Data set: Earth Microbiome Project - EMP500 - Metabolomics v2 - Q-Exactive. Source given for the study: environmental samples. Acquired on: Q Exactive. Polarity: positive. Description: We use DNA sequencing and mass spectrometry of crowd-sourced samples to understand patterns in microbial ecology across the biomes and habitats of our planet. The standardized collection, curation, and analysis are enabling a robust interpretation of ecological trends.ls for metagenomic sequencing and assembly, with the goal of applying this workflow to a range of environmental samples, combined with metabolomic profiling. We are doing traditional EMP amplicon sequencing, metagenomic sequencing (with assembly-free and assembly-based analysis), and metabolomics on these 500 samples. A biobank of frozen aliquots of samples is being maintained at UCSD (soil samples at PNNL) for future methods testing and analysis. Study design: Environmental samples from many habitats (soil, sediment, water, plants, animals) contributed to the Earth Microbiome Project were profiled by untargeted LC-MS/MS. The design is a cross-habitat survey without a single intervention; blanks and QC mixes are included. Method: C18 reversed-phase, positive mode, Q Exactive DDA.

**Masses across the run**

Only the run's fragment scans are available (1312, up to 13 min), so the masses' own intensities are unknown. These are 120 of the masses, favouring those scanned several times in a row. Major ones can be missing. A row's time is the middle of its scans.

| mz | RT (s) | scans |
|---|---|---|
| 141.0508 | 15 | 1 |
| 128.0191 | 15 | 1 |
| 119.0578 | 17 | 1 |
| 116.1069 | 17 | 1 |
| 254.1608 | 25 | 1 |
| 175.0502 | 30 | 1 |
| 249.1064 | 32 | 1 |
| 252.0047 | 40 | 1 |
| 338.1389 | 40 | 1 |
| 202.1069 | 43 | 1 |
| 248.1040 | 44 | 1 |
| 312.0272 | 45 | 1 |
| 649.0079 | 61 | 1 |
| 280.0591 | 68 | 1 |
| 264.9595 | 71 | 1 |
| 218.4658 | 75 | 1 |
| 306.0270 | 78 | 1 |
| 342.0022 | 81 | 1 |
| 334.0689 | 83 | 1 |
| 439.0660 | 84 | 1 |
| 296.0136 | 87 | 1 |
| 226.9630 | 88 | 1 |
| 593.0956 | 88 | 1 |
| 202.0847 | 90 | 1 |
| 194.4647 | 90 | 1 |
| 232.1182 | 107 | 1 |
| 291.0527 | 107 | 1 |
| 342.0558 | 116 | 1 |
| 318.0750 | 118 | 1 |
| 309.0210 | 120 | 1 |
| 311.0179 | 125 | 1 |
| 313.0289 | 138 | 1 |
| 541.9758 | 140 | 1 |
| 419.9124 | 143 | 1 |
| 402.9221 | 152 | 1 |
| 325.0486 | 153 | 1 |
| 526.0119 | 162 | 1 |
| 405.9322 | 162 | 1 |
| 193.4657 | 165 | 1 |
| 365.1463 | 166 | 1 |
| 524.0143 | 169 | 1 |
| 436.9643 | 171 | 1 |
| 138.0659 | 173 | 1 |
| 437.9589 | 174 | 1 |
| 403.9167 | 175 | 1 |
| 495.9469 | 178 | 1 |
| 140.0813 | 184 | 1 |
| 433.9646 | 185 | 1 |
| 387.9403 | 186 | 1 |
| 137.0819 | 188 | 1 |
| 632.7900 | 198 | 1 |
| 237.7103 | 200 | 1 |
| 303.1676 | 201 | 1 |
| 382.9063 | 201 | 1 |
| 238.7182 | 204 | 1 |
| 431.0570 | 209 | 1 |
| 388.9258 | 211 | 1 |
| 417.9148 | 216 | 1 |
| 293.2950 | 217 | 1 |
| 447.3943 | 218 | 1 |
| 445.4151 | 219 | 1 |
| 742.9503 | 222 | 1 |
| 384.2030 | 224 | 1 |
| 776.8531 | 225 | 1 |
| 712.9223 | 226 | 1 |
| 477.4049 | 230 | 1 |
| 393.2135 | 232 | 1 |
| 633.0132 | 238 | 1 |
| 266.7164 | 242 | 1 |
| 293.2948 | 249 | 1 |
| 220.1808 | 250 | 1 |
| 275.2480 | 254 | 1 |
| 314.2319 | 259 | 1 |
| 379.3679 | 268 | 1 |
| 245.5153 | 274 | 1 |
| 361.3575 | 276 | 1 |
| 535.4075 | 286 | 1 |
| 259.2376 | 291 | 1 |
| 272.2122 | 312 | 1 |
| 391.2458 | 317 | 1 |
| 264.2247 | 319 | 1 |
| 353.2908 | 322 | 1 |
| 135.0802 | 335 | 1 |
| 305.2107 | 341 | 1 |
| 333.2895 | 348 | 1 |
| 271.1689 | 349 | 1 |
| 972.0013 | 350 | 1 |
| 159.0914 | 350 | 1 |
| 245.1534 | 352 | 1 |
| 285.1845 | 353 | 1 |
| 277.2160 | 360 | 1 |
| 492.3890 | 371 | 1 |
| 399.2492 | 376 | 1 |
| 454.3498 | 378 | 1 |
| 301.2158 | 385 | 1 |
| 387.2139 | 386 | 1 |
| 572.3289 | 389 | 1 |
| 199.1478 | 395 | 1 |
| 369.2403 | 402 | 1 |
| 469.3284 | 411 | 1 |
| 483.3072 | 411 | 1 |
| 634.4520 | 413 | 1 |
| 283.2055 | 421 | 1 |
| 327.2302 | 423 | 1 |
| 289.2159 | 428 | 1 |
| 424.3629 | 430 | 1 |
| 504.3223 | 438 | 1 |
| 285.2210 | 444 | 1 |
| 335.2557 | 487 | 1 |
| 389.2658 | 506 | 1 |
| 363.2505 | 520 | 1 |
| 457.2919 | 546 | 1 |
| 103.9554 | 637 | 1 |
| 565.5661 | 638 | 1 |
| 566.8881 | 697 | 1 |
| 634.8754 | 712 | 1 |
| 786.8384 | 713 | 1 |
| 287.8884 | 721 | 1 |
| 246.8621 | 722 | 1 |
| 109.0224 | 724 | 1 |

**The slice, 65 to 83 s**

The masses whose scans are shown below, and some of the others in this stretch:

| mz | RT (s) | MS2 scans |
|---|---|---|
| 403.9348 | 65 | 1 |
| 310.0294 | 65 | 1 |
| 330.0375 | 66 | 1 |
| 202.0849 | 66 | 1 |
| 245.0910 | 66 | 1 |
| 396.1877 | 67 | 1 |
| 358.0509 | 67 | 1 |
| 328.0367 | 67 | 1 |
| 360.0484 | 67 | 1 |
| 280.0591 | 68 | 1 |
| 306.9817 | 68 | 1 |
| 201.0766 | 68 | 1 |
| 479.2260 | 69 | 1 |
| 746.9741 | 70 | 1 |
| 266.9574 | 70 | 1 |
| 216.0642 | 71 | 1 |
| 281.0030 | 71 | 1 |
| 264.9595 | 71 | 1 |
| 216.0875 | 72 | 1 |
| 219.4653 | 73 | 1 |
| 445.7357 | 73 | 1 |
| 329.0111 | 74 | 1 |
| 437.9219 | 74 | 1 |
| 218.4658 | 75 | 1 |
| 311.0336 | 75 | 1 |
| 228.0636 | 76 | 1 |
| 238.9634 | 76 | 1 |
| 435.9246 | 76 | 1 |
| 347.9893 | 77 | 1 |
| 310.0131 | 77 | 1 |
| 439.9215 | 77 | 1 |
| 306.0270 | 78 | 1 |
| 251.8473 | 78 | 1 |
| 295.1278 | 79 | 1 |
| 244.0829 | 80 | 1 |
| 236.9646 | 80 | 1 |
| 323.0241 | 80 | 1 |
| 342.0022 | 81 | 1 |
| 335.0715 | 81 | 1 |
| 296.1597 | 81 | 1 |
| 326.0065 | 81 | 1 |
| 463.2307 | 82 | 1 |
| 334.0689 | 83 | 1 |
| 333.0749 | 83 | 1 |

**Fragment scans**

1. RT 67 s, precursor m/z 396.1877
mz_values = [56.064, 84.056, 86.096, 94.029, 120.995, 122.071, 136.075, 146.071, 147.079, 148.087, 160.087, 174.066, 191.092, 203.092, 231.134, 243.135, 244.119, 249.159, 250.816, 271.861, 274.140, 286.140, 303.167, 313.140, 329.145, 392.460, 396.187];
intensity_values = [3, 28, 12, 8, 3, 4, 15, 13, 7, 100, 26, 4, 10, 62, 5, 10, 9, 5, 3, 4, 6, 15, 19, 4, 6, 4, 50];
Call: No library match. Formula candidates: C17H26N5O6+ 0.15. Fragments with one fitting formula: 160.087 C9H10N3+, 148.087 C8H10N3+, 146.071 C8H8N3+, 94.029 C5H4NO+, 86.096 C5H12N+, 84.056 C3H6N3+.

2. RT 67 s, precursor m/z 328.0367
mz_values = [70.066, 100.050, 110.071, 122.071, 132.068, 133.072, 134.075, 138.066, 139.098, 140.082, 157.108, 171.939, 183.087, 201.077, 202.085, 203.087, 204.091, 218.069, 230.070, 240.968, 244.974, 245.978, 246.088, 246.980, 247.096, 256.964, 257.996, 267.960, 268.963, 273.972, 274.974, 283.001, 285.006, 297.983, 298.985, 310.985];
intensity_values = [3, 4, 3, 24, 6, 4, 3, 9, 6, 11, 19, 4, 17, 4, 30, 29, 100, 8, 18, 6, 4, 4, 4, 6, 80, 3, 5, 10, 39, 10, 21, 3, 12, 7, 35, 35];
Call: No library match. No confident formula. Mass differences fit C3H9N to 268.963. Fragments with one fitting formula: 122.071 C6H8N3+.

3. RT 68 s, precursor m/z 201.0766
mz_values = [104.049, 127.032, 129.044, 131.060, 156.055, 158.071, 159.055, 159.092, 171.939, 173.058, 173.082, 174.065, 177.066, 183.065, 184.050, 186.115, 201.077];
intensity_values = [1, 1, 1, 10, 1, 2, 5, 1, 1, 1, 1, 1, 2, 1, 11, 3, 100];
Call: Tentative composition C10H9N4O+. (p = 0.66).
Peaks:
  104.049 C7H6N+
  129.044 C8H5N2+
  131.060 C8H7N2+
  156.055 C9H6N3+
  158.071 C9H8N3+
  159.055 C9H7N2O+
  173.082 C9H9N4+
  184.050 C10H6N3O+
  201.077 precursor

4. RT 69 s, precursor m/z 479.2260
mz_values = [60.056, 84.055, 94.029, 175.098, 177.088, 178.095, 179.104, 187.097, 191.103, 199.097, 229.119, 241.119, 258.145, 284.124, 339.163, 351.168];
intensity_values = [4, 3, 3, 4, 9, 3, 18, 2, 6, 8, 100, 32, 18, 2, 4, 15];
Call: Tentative composition C22H27N10O3+. (p = 0.84).
Peaks:
  175.098 C9H11N4+
  177.088 C7H9N6+
  179.104 C7H11N6+
  191.103 C8H11N6+
  199.097 C11H11N4+
  229.119 C11H13N6+
  241.119 C12H13N6+
  258.145 C12H16N7+
  351.168 C17H19N8O+

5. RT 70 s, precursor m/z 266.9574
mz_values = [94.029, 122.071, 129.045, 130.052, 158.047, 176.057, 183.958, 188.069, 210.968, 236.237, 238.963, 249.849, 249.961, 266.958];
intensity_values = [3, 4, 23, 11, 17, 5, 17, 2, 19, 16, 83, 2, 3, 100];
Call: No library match. No confident formula. Mass differences fit CO to 238.963.

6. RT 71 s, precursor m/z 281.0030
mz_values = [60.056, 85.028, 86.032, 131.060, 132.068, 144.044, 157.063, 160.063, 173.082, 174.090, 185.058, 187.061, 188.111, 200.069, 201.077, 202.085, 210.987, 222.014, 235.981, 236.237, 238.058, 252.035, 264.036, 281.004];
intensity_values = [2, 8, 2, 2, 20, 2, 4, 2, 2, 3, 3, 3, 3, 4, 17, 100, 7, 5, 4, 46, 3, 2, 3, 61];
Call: Tentative composition C10H10BrN4O+. This ion alone may not settle the call. (p = 0.64).
Peaks:
  132.068 C8H8N2+•
  201.077 C10H9N4O+
  202.085 C10H10N4O+•
  210.987 C8H8BrN2+
  281.004 precursor

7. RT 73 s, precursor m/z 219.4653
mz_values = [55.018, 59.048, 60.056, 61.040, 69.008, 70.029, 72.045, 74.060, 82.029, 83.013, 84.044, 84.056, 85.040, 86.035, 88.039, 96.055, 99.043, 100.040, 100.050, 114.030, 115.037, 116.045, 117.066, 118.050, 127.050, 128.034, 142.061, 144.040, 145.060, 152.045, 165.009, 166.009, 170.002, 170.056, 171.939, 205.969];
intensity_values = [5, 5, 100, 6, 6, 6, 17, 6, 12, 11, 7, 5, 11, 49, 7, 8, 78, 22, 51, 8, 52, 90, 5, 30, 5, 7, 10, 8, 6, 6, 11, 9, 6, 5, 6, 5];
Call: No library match. No confident formula.

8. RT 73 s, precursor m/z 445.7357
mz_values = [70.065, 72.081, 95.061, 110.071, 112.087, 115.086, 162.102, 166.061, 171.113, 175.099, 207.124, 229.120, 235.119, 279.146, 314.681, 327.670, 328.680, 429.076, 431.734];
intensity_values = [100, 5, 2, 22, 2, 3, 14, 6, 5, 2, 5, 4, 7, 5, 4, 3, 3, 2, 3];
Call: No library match. No confident formula. Fragments with one fitting formula: 171.113 C8H15N2O2+, 162.102 C9H12N3+, 110.071 C5H8N3+, 70.065 C4H8N+.

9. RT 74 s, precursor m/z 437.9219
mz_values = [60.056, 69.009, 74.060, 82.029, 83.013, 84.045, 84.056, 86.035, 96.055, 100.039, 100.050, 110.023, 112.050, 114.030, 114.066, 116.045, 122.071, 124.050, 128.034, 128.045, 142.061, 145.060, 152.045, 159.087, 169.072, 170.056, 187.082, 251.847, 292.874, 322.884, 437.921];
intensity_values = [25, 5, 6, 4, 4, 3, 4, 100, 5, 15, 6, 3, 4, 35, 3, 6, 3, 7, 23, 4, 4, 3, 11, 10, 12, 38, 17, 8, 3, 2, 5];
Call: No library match. No confident formula. Fragments with one fitting formula: 170.056 C6H8N3O3+, 169.072 C6H9N4O2+, 152.045 C6H6N3O2+, 128.034 C5H6NO3+, 124.050 C5H6N3O+, 100.050 C3H6N3O+, 100.039 C4H6NO2+, 96.055 C4H6N3+, 74.060 C3H8NO+.

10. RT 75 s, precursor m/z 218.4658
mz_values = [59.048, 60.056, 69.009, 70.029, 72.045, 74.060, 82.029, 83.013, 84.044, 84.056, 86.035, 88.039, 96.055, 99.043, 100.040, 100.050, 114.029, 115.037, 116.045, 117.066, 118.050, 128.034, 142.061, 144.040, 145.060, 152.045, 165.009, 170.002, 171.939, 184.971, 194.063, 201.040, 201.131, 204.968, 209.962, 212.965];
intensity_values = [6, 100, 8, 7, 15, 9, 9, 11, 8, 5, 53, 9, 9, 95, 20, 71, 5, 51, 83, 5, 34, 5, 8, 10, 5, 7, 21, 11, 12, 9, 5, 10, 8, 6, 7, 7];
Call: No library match. No confident formula.

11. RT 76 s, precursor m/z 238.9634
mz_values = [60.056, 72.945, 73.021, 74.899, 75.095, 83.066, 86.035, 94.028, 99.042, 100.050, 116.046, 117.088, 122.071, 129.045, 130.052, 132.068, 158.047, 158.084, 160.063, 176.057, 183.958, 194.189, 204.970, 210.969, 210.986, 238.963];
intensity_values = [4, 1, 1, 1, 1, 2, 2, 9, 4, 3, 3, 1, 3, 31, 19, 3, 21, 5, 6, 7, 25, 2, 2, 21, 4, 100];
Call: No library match. No confident formula. Mass differences fit CO to 210.969.

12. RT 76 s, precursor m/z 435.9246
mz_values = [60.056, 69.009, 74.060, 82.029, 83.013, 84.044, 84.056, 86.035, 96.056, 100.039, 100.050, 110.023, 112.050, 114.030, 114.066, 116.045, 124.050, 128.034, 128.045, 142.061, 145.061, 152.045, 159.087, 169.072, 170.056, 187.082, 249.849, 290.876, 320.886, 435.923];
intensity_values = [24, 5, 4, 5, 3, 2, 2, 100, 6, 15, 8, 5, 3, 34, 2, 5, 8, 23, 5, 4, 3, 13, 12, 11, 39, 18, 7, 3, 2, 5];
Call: Tentative composition C11H12Br2N5O4+. (p = 0.51).
Peaks:
  69.009 C2HN2O+
  74.060 C3H8NO+
  82.029 C4H4NO+
  96.056 C4H6N3+
  100.039 C4H6NO2+
  100.050 C3H6N3O+
  110.023 C5H4NO2+
  114.030 C3H4N3O2+
  116.045 C3H6N3O2+
  124.050 C5H6N3O+
  128.034 C5H6NO3+
  128.045 C4H6N3O2+
  142.061 C5H8N3O2+
  152.045 C6H6N3O2+
  159.087 C5H11N4O2+
  169.072 C6H9N4O2+
  170.056 C6H8N3O3+
  187.082 C6H11N4O3+
  249.849 C5H2Br2NO+
  435.923 precursor

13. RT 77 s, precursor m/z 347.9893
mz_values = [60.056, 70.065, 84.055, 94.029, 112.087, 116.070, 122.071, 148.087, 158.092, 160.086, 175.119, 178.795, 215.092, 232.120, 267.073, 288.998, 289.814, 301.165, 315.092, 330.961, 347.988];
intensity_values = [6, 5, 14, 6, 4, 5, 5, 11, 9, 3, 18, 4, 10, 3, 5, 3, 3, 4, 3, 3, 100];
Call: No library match. No confident formula. Fragments with one fitting formula: 122.071 C6H8N3+, 116.070 C5H10NO2+, 112.087 C5H10N3+, 94.029 C5H4NO+, 84.055 C3H6N3+, 70.065 C4H8N+.

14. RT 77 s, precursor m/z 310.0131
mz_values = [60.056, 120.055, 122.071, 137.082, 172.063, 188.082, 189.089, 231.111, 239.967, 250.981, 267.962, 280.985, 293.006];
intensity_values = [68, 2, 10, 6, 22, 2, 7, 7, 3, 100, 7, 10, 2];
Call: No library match. No confident formula.

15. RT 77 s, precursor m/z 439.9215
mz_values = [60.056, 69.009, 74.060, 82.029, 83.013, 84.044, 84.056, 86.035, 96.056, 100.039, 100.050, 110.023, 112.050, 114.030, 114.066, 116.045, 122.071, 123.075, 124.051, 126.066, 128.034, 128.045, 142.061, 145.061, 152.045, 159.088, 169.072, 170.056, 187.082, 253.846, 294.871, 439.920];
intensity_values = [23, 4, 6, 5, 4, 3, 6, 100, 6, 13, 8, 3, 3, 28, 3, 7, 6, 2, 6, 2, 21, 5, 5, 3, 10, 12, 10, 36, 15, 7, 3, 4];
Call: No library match. No confident formula. Fragments with one fitting formula: 170.056 C6H8N3O3+, 169.072 C6H9N4O2+, 152.045 C6H6N3O2+, 128.034 C5H6NO3+, 124.051 C5H6N3O+, 122.071 C6H8N3+, 100.050 C3H6N3O+, 100.039 C4H6NO2+, 96.056 C4H6N3+, 84.056 C3H6N3+, 74.060 C3H8NO+.

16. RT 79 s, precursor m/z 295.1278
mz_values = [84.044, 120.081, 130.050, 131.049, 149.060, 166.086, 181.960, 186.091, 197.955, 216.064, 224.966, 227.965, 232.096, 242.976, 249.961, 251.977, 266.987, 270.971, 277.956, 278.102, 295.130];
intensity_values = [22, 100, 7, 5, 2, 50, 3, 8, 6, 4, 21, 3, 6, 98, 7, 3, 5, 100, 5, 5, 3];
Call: Tentative composition C14H19N2O5+.

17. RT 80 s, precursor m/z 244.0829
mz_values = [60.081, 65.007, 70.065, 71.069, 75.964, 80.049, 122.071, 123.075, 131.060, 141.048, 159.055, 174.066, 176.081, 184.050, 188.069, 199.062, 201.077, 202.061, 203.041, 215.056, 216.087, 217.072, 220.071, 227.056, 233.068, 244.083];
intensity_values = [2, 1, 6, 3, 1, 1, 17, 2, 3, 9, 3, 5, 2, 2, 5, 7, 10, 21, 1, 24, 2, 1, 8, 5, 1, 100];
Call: C11H10N5O2+; most likely C11H9N5O2 as [M+H]+. No structure assigned. (p = 0.98).
Peaks:
  80.049 C5H6N+
  131.060 C8H7N2+
  159.055 C9H7N2O+
  174.066 C9H8N3O+
  176.081 C9H10N3O+
  184.050 C10H6N3O+
  188.069 C9H8N4O+•
  199.062 C10H7N4O+
  201.077 C10H9N4O+
  202.061 C10H8N3O2+
  215.056 C10H7N4O2+
  216.087 C10H10N5O+
  217.072 C10H9N4O2+
  227.056 C11H7N4O2+
  244.083 precursor

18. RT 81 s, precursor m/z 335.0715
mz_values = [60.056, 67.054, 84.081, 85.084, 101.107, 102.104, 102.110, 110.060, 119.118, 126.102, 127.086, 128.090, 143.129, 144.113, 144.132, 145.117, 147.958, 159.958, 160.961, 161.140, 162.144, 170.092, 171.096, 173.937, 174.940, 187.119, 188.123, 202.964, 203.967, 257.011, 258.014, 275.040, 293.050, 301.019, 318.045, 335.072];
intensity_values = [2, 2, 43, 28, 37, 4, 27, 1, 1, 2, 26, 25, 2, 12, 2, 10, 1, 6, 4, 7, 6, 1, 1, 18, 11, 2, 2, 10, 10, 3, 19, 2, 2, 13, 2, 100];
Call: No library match. No confident formula. Fragments with one fitting formula: 127.086 C6H11N2O+, 101.107 C5H13N2+, 84.081 C5H10N+.

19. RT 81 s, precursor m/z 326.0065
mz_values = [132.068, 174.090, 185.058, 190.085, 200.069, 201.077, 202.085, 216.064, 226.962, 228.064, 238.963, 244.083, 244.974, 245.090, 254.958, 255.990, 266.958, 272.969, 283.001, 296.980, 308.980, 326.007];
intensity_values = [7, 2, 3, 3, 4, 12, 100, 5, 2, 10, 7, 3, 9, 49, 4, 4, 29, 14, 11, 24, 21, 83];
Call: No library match. No confident formula. Mass differences fit NH3 to 308.980, HNCO to 283.001.

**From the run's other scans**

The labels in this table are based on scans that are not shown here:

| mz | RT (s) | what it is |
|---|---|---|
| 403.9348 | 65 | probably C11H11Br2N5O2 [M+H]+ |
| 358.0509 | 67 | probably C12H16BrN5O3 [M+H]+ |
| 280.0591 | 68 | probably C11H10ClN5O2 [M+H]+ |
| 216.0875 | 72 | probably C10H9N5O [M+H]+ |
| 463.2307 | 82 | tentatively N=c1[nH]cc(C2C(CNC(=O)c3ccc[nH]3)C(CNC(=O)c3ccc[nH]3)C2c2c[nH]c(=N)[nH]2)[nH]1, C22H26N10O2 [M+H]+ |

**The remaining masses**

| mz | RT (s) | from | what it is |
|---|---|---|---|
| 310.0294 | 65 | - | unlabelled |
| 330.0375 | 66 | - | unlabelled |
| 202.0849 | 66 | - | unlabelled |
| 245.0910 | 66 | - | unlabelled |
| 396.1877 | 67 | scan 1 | unlabelled |
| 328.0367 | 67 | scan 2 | unlabelled |
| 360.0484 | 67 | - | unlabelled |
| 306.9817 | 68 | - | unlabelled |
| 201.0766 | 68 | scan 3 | tentatively C10H9N4O+ |
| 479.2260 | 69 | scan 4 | tentatively C22H27N10O3+ |
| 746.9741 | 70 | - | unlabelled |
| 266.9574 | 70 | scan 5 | unlabelled |
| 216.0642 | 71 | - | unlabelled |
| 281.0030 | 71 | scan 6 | tentatively C10H10BrN4O+ |
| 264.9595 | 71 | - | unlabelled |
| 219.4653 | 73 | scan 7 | unlabelled |
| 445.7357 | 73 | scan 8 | unlabelled |
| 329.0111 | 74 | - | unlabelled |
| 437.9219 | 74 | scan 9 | unlabelled |
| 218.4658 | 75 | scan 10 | unlabelled |
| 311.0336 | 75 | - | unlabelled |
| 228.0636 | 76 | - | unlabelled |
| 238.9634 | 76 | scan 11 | unlabelled |
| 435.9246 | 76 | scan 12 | tentatively C11H12Br2N5O4+ |
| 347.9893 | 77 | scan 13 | unlabelled |
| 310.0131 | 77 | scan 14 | unlabelled |
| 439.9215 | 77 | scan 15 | unlabelled |
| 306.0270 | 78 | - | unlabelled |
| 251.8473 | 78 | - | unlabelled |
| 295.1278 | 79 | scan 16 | tentatively C14H19N2O5+ |
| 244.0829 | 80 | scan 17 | probably C11H9N5O2 [M+H]+ |
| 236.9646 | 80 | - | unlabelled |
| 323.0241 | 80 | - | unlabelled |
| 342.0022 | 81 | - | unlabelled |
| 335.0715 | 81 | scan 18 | unlabelled |
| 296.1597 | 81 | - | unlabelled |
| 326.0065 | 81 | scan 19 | unlabelled |
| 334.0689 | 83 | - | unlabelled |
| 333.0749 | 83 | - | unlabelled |